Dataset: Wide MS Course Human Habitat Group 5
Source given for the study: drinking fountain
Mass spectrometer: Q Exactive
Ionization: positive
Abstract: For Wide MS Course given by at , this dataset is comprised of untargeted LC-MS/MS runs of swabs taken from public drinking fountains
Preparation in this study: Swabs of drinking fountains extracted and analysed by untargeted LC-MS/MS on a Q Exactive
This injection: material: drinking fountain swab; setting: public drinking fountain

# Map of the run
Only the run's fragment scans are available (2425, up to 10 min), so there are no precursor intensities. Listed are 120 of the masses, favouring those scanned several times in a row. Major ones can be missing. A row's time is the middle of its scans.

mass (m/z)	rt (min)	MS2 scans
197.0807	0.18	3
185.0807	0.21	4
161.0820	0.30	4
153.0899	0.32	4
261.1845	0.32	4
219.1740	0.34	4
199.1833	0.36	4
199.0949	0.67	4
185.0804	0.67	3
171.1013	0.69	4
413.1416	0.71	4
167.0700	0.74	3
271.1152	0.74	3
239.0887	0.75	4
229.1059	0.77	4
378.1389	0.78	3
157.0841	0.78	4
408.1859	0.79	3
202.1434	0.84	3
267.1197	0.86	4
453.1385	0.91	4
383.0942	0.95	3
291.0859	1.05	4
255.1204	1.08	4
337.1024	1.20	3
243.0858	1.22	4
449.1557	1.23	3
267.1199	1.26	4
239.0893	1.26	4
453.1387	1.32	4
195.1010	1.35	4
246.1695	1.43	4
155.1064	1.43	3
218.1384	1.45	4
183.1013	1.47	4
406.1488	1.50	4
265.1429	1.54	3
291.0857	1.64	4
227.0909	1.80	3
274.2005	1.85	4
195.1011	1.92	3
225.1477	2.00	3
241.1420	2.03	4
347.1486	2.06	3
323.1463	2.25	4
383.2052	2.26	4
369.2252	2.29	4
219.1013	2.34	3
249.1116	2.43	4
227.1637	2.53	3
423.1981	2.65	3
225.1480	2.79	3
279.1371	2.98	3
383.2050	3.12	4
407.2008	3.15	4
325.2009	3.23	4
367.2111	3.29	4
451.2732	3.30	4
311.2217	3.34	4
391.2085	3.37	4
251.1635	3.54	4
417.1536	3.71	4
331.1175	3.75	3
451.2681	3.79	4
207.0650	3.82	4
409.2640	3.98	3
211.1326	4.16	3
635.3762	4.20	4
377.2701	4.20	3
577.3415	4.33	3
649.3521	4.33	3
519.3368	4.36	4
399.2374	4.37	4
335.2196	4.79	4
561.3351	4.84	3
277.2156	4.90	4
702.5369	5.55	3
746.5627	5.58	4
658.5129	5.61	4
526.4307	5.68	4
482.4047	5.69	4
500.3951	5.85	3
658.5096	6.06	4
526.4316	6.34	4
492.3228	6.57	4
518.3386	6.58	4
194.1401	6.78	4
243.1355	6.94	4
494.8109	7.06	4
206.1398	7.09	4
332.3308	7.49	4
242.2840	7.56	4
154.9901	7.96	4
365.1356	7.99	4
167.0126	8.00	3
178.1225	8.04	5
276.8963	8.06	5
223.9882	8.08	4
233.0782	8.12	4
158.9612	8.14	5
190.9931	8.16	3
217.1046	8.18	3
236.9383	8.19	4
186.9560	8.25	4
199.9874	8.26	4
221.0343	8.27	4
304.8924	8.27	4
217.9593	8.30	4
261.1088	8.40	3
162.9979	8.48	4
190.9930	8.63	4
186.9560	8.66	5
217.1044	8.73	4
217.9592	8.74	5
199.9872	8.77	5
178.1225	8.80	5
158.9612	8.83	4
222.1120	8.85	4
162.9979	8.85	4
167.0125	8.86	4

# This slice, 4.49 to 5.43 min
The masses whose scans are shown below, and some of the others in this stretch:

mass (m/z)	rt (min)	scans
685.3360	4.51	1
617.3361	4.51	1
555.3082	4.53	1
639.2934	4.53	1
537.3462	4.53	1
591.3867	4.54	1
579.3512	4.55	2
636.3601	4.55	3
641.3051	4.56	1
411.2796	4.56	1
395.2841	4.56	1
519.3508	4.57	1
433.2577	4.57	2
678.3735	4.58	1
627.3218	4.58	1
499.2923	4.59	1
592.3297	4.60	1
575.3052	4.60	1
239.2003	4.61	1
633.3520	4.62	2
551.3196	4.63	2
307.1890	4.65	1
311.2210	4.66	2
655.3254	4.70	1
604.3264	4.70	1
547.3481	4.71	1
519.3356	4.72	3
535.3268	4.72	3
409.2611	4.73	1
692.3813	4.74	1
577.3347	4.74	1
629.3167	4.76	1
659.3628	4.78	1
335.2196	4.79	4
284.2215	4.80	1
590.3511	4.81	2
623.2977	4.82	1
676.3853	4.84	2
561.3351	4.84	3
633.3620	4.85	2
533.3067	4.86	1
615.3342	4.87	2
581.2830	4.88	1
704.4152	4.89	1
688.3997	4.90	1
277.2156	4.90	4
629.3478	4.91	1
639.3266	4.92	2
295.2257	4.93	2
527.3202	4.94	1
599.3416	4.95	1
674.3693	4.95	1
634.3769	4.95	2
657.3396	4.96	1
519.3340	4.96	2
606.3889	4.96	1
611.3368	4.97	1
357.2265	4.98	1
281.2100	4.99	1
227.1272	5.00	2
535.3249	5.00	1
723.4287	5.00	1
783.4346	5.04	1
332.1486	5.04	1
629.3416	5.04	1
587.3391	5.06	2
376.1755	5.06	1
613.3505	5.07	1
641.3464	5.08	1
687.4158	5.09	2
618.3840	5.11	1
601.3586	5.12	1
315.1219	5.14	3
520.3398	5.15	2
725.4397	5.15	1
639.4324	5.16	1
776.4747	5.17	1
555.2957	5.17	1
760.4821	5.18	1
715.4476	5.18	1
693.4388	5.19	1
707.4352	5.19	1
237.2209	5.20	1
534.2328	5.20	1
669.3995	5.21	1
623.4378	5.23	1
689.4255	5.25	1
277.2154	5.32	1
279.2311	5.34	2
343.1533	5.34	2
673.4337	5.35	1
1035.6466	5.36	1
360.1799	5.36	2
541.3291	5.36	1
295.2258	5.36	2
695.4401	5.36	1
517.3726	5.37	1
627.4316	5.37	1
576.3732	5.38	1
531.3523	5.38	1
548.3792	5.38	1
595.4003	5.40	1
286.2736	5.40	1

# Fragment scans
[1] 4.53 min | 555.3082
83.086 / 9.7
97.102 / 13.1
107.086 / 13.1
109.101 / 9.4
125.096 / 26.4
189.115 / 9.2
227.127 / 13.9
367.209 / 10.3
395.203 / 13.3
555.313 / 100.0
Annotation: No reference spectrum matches. No formula scored well. By mass alone: 109.101 C8H13+, 107.086 C8H11+, 97.102 C7H13+, 83.086 C6H11+.

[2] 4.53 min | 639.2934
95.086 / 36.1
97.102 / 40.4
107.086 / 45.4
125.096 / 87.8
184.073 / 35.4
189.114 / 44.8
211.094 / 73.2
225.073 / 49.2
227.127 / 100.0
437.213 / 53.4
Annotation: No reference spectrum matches. No formula scored well. By mass alone: 107.086 C8H11+, 97.102 C7H13+, 95.086 C7H11+.

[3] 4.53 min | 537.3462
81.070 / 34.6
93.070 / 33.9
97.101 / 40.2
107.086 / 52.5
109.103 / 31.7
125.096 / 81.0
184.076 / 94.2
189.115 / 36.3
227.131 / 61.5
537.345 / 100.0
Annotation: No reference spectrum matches. Tentative formulas, best first: C36H45N2O2+, score 0.28. By mass alone: 107.086 C8H11+, 97.101 C7H13+, 93.070 C7H9+, 81.070 C6H9+.

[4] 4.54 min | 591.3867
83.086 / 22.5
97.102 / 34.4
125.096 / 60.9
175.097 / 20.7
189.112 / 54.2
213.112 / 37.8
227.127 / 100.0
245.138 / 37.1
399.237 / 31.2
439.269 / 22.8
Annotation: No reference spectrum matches. Tentative formulas, best first: C34H55O8+, score 0.40. By mass alone: 97.102 C7H13+, 83.086 C6H11+.

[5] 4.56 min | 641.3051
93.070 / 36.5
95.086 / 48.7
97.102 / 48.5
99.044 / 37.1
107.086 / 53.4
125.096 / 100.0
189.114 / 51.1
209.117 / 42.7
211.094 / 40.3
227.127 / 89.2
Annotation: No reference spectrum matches. No formula scored well. By mass alone: 107.086 C8H11+, 99.044 C5H7O2+, 97.102 C7H13+, 95.086 C7H11+, 93.070 C7H9+.

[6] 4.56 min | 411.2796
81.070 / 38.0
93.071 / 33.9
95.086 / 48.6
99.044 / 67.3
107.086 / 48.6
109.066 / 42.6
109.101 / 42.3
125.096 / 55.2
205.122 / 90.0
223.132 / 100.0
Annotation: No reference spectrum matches. No formula scored well. By mass alone: 109.101 C8H13+, 107.086 C8H11+, 99.044 C5H7O2+, 95.086 C7H11+, 81.070 C6H9+.

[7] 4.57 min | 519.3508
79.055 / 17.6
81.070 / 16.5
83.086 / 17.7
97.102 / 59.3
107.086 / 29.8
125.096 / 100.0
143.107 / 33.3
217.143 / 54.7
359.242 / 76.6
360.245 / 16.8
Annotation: Ion formula probably C27H51O9+.

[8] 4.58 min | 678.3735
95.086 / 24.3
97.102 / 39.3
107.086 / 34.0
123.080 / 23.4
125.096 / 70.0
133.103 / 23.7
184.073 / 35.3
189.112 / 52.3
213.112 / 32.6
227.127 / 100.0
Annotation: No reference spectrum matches. No formula scored well. By mass alone: 107.086 C8H11+, 97.102 C7H13+, 95.086 C7H11+.

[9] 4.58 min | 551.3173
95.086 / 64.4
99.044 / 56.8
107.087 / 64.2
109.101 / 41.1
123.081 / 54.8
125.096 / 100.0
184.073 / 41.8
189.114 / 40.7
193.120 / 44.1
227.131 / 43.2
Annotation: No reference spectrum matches. No formula scored well. By mass alone: 109.101 C8H13+, 99.044 C5H7O2+, 95.086 C7H11+.

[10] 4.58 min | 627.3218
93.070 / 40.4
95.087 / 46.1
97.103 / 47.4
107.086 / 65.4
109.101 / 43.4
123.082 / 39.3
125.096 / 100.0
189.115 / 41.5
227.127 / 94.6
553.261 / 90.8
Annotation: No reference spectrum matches. No formula scored well. By mass alone: 109.101 C8H13+, 107.086 C8H11+, 93.070 C7H9+.

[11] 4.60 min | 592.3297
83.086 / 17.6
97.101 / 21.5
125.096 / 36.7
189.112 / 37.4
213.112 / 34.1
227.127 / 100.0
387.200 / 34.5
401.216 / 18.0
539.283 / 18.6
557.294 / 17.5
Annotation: Ion formula probably C28H50NO12+.

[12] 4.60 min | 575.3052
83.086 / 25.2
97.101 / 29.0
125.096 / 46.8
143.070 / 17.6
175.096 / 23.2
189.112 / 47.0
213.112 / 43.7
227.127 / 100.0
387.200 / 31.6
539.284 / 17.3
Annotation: Ion formula probably C28H47O12+.

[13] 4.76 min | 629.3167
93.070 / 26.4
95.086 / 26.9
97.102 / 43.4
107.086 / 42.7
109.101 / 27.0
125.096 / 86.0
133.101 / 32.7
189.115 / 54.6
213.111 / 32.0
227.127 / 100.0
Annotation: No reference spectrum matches. No formula scored well. By mass alone: 109.101 C8H13+, 107.086 C8H11+, 97.102 C7H13+, 95.086 C7H11+, 93.070 C7H9+.

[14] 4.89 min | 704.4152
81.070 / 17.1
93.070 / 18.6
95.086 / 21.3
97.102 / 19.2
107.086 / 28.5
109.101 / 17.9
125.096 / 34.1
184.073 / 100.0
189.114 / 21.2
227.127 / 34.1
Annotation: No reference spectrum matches. Tentative formulas, best first: C42H58NO8+, score 0.33. By mass alone: 109.101 C8H13+, 107.086 C8H11+, 97.102 C7H13+, 95.086 C7H11+, 93.070 C7H9+.

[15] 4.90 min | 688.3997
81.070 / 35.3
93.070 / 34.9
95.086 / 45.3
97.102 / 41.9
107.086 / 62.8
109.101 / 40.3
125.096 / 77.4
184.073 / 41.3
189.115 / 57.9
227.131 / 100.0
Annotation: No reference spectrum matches. Tentative formulas, best first: C45H54NO5+, score 0.11. By mass alone: 109.101 C8H13+, 107.086 C8H11+, 97.102 C7H13+, 95.086 C7H11+, 81.070 C6H9+.

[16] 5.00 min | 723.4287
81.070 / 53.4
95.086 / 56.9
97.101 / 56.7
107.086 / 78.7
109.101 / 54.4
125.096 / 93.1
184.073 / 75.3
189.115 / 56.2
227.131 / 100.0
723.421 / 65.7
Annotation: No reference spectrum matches. No formula scored well. By mass alone: 109.101 C8H13+, 107.086 C8H11+, 97.101 C7H13+, 95.086 C7H11+, 81.070 C6H9+.

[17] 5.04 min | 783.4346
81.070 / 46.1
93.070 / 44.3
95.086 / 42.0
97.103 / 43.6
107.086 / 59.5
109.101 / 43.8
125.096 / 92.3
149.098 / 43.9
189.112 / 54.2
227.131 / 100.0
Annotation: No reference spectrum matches. No formula scored well. By mass alone: 109.101 C8H13+, 107.086 C8H11+, 95.086 C7H11+, 93.070 C7H9+, 81.070 C6H9+.

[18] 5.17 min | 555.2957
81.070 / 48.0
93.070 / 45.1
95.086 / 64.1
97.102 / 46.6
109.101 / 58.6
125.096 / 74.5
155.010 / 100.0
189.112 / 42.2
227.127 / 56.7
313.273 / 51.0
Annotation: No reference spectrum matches. Tentative formulas, best first: C27H48NaO8S+, score 0.14. By mass alone: 109.101 C8H13+, 97.102 C7H13+, 95.086 C7H11+, 93.070 C7H9+, 81.070 C6H9+.

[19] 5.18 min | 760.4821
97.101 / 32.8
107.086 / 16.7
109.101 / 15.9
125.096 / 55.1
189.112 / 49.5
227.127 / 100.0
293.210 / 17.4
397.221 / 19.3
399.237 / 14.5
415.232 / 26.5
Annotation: Likely formula C39H66O13 ([M+NH4]+, ion C39H70NO13+).

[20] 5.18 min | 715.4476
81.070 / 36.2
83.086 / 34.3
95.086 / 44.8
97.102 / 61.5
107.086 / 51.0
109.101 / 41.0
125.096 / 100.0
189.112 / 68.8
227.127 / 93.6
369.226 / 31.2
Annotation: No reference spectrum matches. Tentative formulas, best first: C34H67O15+, score 0.31. By mass alone: 109.101 C8H13+, 107.086 C8H11+, 97.102 C7H13+, 95.086 C7H11+, 81.070 C6H9+.

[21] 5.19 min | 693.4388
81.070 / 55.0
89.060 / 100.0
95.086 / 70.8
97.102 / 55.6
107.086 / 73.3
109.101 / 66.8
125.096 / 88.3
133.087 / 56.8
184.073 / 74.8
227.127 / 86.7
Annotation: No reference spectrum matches. No formula scored well. By mass alone: 109.101 C8H13+, 107.086 C8H11+, 97.102 C7H13+, 95.086 C7H11+, 89.060 C4H9O2+. Commonly read as 89.060 (polyethylene glycol unit), though other structures fit.

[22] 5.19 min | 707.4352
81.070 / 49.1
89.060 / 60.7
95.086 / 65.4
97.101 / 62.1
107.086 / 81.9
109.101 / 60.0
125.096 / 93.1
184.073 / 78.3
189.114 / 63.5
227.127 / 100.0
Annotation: Comes out with scan 19, and together they fit one molecule, C39H66O13, as [M+NH4]+ there and [M+H-2H2O]+ here. From this scan alone: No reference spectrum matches. Tentative formulas, best first: C39H63O11+, score 0.75. The first would be C39H62O11 as [M+H]+. By mass alone: 109.101 C8H13+, 107.086 C8H11+, 97.101 C7H13+, 95.086 C7H11+, 89.060 C4H9O2+. Commonly read as 89.060 (polyethylene glycol unit), though other structures fit.

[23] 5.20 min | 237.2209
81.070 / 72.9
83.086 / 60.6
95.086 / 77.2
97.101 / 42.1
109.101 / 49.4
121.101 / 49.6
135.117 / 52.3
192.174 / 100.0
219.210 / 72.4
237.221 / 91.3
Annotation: Ion formula C16H29O+; adduct and structure open.

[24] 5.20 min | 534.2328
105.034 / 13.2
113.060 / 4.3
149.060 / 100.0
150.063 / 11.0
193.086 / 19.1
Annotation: Ion formula probably C27H36NO10+.
Chance of each structure for C27H32O10 [M+NH4]+: O=C(CCCC(=O)OCCOCCOC(=O)c1ccccc1)OCCOCCOC(=O)c1ccccc1 (in silico), p=14%; other, p=86%

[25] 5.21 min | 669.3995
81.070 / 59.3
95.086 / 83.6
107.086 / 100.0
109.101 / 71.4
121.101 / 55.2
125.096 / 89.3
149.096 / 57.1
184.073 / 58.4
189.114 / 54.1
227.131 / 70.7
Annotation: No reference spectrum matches. No formula scored well. By mass alone: 109.101 C8H13+, 107.086 C8H11+, 95.086 C7H11+, 81.070 C6H9+.

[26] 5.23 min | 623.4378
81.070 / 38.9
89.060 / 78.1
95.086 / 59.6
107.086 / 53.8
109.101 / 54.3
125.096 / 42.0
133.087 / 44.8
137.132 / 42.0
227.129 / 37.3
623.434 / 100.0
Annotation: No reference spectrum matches. No formula scored well. By mass alone: 137.132 C10H17+, 109.101 C8H13+, 107.086 C8H11+, 95.086 C7H11+, 89.060 C4H9O2+. Commonly read as 89.060 (polyethylene glycol unit), though other structures fit.

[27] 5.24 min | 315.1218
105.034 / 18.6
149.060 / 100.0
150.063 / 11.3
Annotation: [M+H]+ of C18H18O5; probably Diethylene glycol dibenzoate, O=C(OCCOCCOC(=O)c1ccccc1)c1ccccc1 or a near isomer.
Chance of each structure for C18H18O5 [M+H]+: Diethylene glycol dibenzoate, O=C(OCCOCCOC(=O)c1ccccc1)c1ccccc1, p=42%; other, p=58%

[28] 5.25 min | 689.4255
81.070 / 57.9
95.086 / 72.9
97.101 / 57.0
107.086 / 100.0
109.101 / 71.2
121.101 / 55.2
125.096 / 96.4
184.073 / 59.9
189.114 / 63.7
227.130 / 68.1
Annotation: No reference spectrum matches. No formula scored well. By mass alone: 109.101 C8H13+, 107.086 C8H11+, 97.101 C7H13+, 95.086 C7H11+, 81.070 C6H9+.

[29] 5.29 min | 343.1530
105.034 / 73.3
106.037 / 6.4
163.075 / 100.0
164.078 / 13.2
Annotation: [M+H]+ of C20H22O5; probably Di(propylene glycol) dibenzoate, CC(COCC(C)OC(=O)c1ccccc1)OC(=O)c1ccccc1 or a near isomer. Likely class: Benzene and substituted derivatives.
Chance of each structure for C20H22O5 [M+H]+: Di(propylene glycol) dibenzoate, CC(COCC(C)OC(=O)c1ccccc1)OC(=O)c1ccccc1, p=31%; 2-(2-benzoyloxypropoxy)propyl benzoate, CC(COC(=O)c1ccccc1)OCC(C)OC(=O)c1ccccc1, p=11%; 3-(3-benzoyloxypropoxy)propyl benzoate, O=C(OCCCOCCCOC(=O)c1ccccc1)c1ccccc1, p=10%; 2-(1-benzoyloxypropan-2-yloxy)propyl benzoate, CC(COC(=O)c1ccccc1)OC(C)COC(=O)c1ccccc1, p=9%; other, p=39%

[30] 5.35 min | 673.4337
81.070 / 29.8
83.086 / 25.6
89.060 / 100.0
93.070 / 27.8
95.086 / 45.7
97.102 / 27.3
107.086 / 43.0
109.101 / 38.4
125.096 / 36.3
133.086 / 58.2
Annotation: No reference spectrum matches. No formula scored well. By mass alone: 109.101 C8H13+, 107.086 C8H11+, 95.086 C7H11+, 89.060 C4H9O2+, 81.070 C6H9+. Commonly read as 89.060 (polyethylene glycol unit), though other structures fit.

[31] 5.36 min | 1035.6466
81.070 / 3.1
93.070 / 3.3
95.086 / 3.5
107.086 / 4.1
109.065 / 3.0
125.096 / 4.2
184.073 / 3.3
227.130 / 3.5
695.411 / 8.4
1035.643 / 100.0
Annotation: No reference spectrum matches. No formula scored well. By mass alone: 109.065 C7H9O+, 107.086 C8H11+, 95.086 C7H11+, 93.070 C7H9+, 81.070 C6H9+.

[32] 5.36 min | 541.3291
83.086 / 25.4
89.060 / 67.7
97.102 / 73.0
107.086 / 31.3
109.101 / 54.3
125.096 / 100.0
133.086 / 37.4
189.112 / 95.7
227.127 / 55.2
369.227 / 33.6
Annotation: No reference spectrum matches. Tentative formulas, best first: C29H50O7P+, score 0.23. By mass alone: 109.101 C8H13+, 107.086 C8H11+, 97.102 C7H13+, 89.060 C4H9O2+, 83.086 C6H11+. Commonly read as 89.060 (polyethylene glycol unit), though other structures fit.

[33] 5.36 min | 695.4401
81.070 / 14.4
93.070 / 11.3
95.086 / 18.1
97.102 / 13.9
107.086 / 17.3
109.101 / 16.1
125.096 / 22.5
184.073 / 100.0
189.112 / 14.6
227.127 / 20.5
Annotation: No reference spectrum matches. Tentative formulas, best first: C44H59N2O5+, score 0.10. By mass alone: 109.101 C8H13+, 107.086 C8H11+, 97.102 C7H13+, 95.086 C7H11+, 81.070 C6H9+.

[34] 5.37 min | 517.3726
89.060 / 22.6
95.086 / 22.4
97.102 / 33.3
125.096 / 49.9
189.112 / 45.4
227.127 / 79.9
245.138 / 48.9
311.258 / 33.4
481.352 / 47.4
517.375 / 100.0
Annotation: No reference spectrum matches. Tentative formulas, best first: C28H53O8+, score 0.82. The first would be C28H52O8 as [M+H]+. Neutral losses: 2 H2O to 481.352. By mass alone: 97.102 C7H13+, 95.086 C7H11+, 89.060 C4H9O2+. Commonly read as 89.060 (polyethylene glycol unit), though other structures fit.

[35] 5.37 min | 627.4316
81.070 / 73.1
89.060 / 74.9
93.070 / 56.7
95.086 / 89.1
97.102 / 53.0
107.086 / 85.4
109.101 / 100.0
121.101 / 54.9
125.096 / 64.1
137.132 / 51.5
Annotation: Ion formula probably C31H63O12+. This ion alone may not settle the call.

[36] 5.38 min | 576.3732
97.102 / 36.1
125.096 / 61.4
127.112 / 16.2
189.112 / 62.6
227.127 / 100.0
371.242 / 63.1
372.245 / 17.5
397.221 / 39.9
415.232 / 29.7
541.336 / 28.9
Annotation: Ion formula probably C29H54NO10+.

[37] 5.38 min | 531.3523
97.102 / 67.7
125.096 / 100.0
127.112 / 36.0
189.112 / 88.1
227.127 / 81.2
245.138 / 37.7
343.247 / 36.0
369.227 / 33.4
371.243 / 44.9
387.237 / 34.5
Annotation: Ion formula probably C28H51O9+.

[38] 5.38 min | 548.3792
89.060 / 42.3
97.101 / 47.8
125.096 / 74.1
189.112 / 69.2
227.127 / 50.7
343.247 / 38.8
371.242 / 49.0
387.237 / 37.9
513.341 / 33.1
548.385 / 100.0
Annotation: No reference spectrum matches. Tentative formulas, best first: C28H54NO9+, score 0.74. Neutral losses: H2O + NH3 to 513.341. By mass alone: 97.101 C7H13+, 89.060 C4H9O2+. Commonly read as 89.060 (polyethylene glycol unit), though other structures fit.

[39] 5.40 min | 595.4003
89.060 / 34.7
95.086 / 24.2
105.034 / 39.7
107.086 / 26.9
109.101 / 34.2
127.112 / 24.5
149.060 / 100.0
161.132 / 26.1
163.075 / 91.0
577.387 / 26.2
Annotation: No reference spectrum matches. No formula scored well. By mass alone: 161.132 C12H17+, 127.112 C8H15O+, 109.101 C8H13+, 107.086 C8H11+, 89.060 C4H9O2+. Commonly read as 89.060 (polyethylene glycol unit), though other structures fit.

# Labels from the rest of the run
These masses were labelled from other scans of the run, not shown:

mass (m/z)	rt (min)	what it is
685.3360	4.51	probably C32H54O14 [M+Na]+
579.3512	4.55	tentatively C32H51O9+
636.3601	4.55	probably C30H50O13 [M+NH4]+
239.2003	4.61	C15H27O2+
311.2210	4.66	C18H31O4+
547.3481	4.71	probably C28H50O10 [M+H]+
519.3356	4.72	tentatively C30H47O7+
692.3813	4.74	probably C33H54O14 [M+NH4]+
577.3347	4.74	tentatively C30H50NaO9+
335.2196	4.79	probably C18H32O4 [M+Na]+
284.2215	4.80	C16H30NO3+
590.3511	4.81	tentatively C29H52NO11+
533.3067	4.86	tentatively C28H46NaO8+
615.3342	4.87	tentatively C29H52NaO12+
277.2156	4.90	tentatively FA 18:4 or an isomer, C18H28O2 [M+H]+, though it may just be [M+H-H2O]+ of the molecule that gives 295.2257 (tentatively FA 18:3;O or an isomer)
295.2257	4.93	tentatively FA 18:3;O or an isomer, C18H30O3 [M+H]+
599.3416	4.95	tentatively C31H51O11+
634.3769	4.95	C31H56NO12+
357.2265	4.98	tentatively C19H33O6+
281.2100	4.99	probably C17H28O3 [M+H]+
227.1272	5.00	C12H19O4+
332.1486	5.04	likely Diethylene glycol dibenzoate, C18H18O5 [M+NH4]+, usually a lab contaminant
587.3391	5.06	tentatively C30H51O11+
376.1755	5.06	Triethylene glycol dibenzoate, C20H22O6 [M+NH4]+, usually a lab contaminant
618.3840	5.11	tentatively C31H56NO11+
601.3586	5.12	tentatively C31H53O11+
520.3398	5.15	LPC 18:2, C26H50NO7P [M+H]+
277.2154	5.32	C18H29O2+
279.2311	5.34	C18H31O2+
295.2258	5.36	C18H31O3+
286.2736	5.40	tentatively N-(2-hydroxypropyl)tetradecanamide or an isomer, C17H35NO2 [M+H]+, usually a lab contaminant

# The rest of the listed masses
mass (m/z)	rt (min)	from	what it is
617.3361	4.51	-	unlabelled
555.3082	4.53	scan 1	unlabelled
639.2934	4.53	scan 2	unlabelled
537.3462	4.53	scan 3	unlabelled
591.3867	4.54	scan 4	unlabelled
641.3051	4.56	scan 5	unlabelled
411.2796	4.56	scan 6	unlabelled
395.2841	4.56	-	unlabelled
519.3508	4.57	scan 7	tentatively C27H51O9+
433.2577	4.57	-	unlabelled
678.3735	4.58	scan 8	unlabelled
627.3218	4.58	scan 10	unlabelled
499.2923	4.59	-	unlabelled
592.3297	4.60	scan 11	tentatively C28H50NO12+
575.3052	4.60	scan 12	tentatively C28H47O12+
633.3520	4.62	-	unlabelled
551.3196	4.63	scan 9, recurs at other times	unlabelled (perhaps background, or a peak's tail)
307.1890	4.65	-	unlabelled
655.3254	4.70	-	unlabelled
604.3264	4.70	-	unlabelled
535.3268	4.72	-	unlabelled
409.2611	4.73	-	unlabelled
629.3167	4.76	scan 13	unlabelled
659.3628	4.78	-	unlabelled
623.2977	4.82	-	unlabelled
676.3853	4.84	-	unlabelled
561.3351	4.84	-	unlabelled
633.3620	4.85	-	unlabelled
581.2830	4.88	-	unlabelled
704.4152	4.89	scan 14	unlabelled
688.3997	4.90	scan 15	unlabelled
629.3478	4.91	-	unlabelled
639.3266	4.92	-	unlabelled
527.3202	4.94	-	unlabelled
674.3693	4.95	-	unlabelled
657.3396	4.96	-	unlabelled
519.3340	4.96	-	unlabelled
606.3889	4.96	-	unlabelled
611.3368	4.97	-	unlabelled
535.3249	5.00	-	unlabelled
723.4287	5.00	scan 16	unlabelled
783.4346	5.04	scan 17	unlabelled
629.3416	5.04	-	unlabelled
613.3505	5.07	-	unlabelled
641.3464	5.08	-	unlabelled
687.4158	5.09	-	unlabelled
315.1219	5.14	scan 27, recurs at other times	likely Diethylene glycol dibenzoate or an isomer, C18H18O5 [M+H]+, usually a lab contaminant (perhaps background, or a peak's tail)
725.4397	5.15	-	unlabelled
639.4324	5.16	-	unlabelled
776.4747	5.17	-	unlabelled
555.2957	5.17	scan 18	unlabelled
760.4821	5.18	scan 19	probably C39H66O13 [M+NH4]+
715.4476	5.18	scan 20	unlabelled
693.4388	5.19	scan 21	unlabelled
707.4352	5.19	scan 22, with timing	probably [M+H-2H2O]+ of the molecule that gives 760.4821 (C39H66O13)
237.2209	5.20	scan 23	C16H29O+
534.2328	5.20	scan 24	tentatively C27H36NO10+
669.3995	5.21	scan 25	unlabelled
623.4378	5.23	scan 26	unlabelled
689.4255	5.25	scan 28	unlabelled
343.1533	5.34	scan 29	likely Di(propylene glycol) dibenzoate or an isomer, C20H22O5 [M+H]+, usually a lab contaminant
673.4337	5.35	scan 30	unlabelled
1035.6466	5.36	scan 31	unlabelled
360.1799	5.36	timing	probably [M+NH4]+ of the molecule that gives 343.1533 (likely Di(propylene glycol) dibenzoate or an isomer), usually a lab contaminant
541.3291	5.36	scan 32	unlabelled
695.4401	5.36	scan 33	unlabelled
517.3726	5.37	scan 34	unlabelled
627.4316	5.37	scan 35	tentatively C31H63O12+
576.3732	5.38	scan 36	tentatively C29H54NO10+
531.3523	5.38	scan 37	tentatively C28H51O9+
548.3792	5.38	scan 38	unlabelled
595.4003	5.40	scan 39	unlabelled

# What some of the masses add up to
- At 5.18 min, 2 masses probably come from one molecule, C39H66O13: 760.4821 [M+NH4]+ and 707.4352 [M+H-2H2O]+.
- At 5.34 min, 2 masses probably come from one molecule, likely Di(propylene glycol) dibenzoate or an isomer (C20H22O5), usually a lab contaminant: 343.1533 [M+H]+ and 360.1799 [M+NH4]+.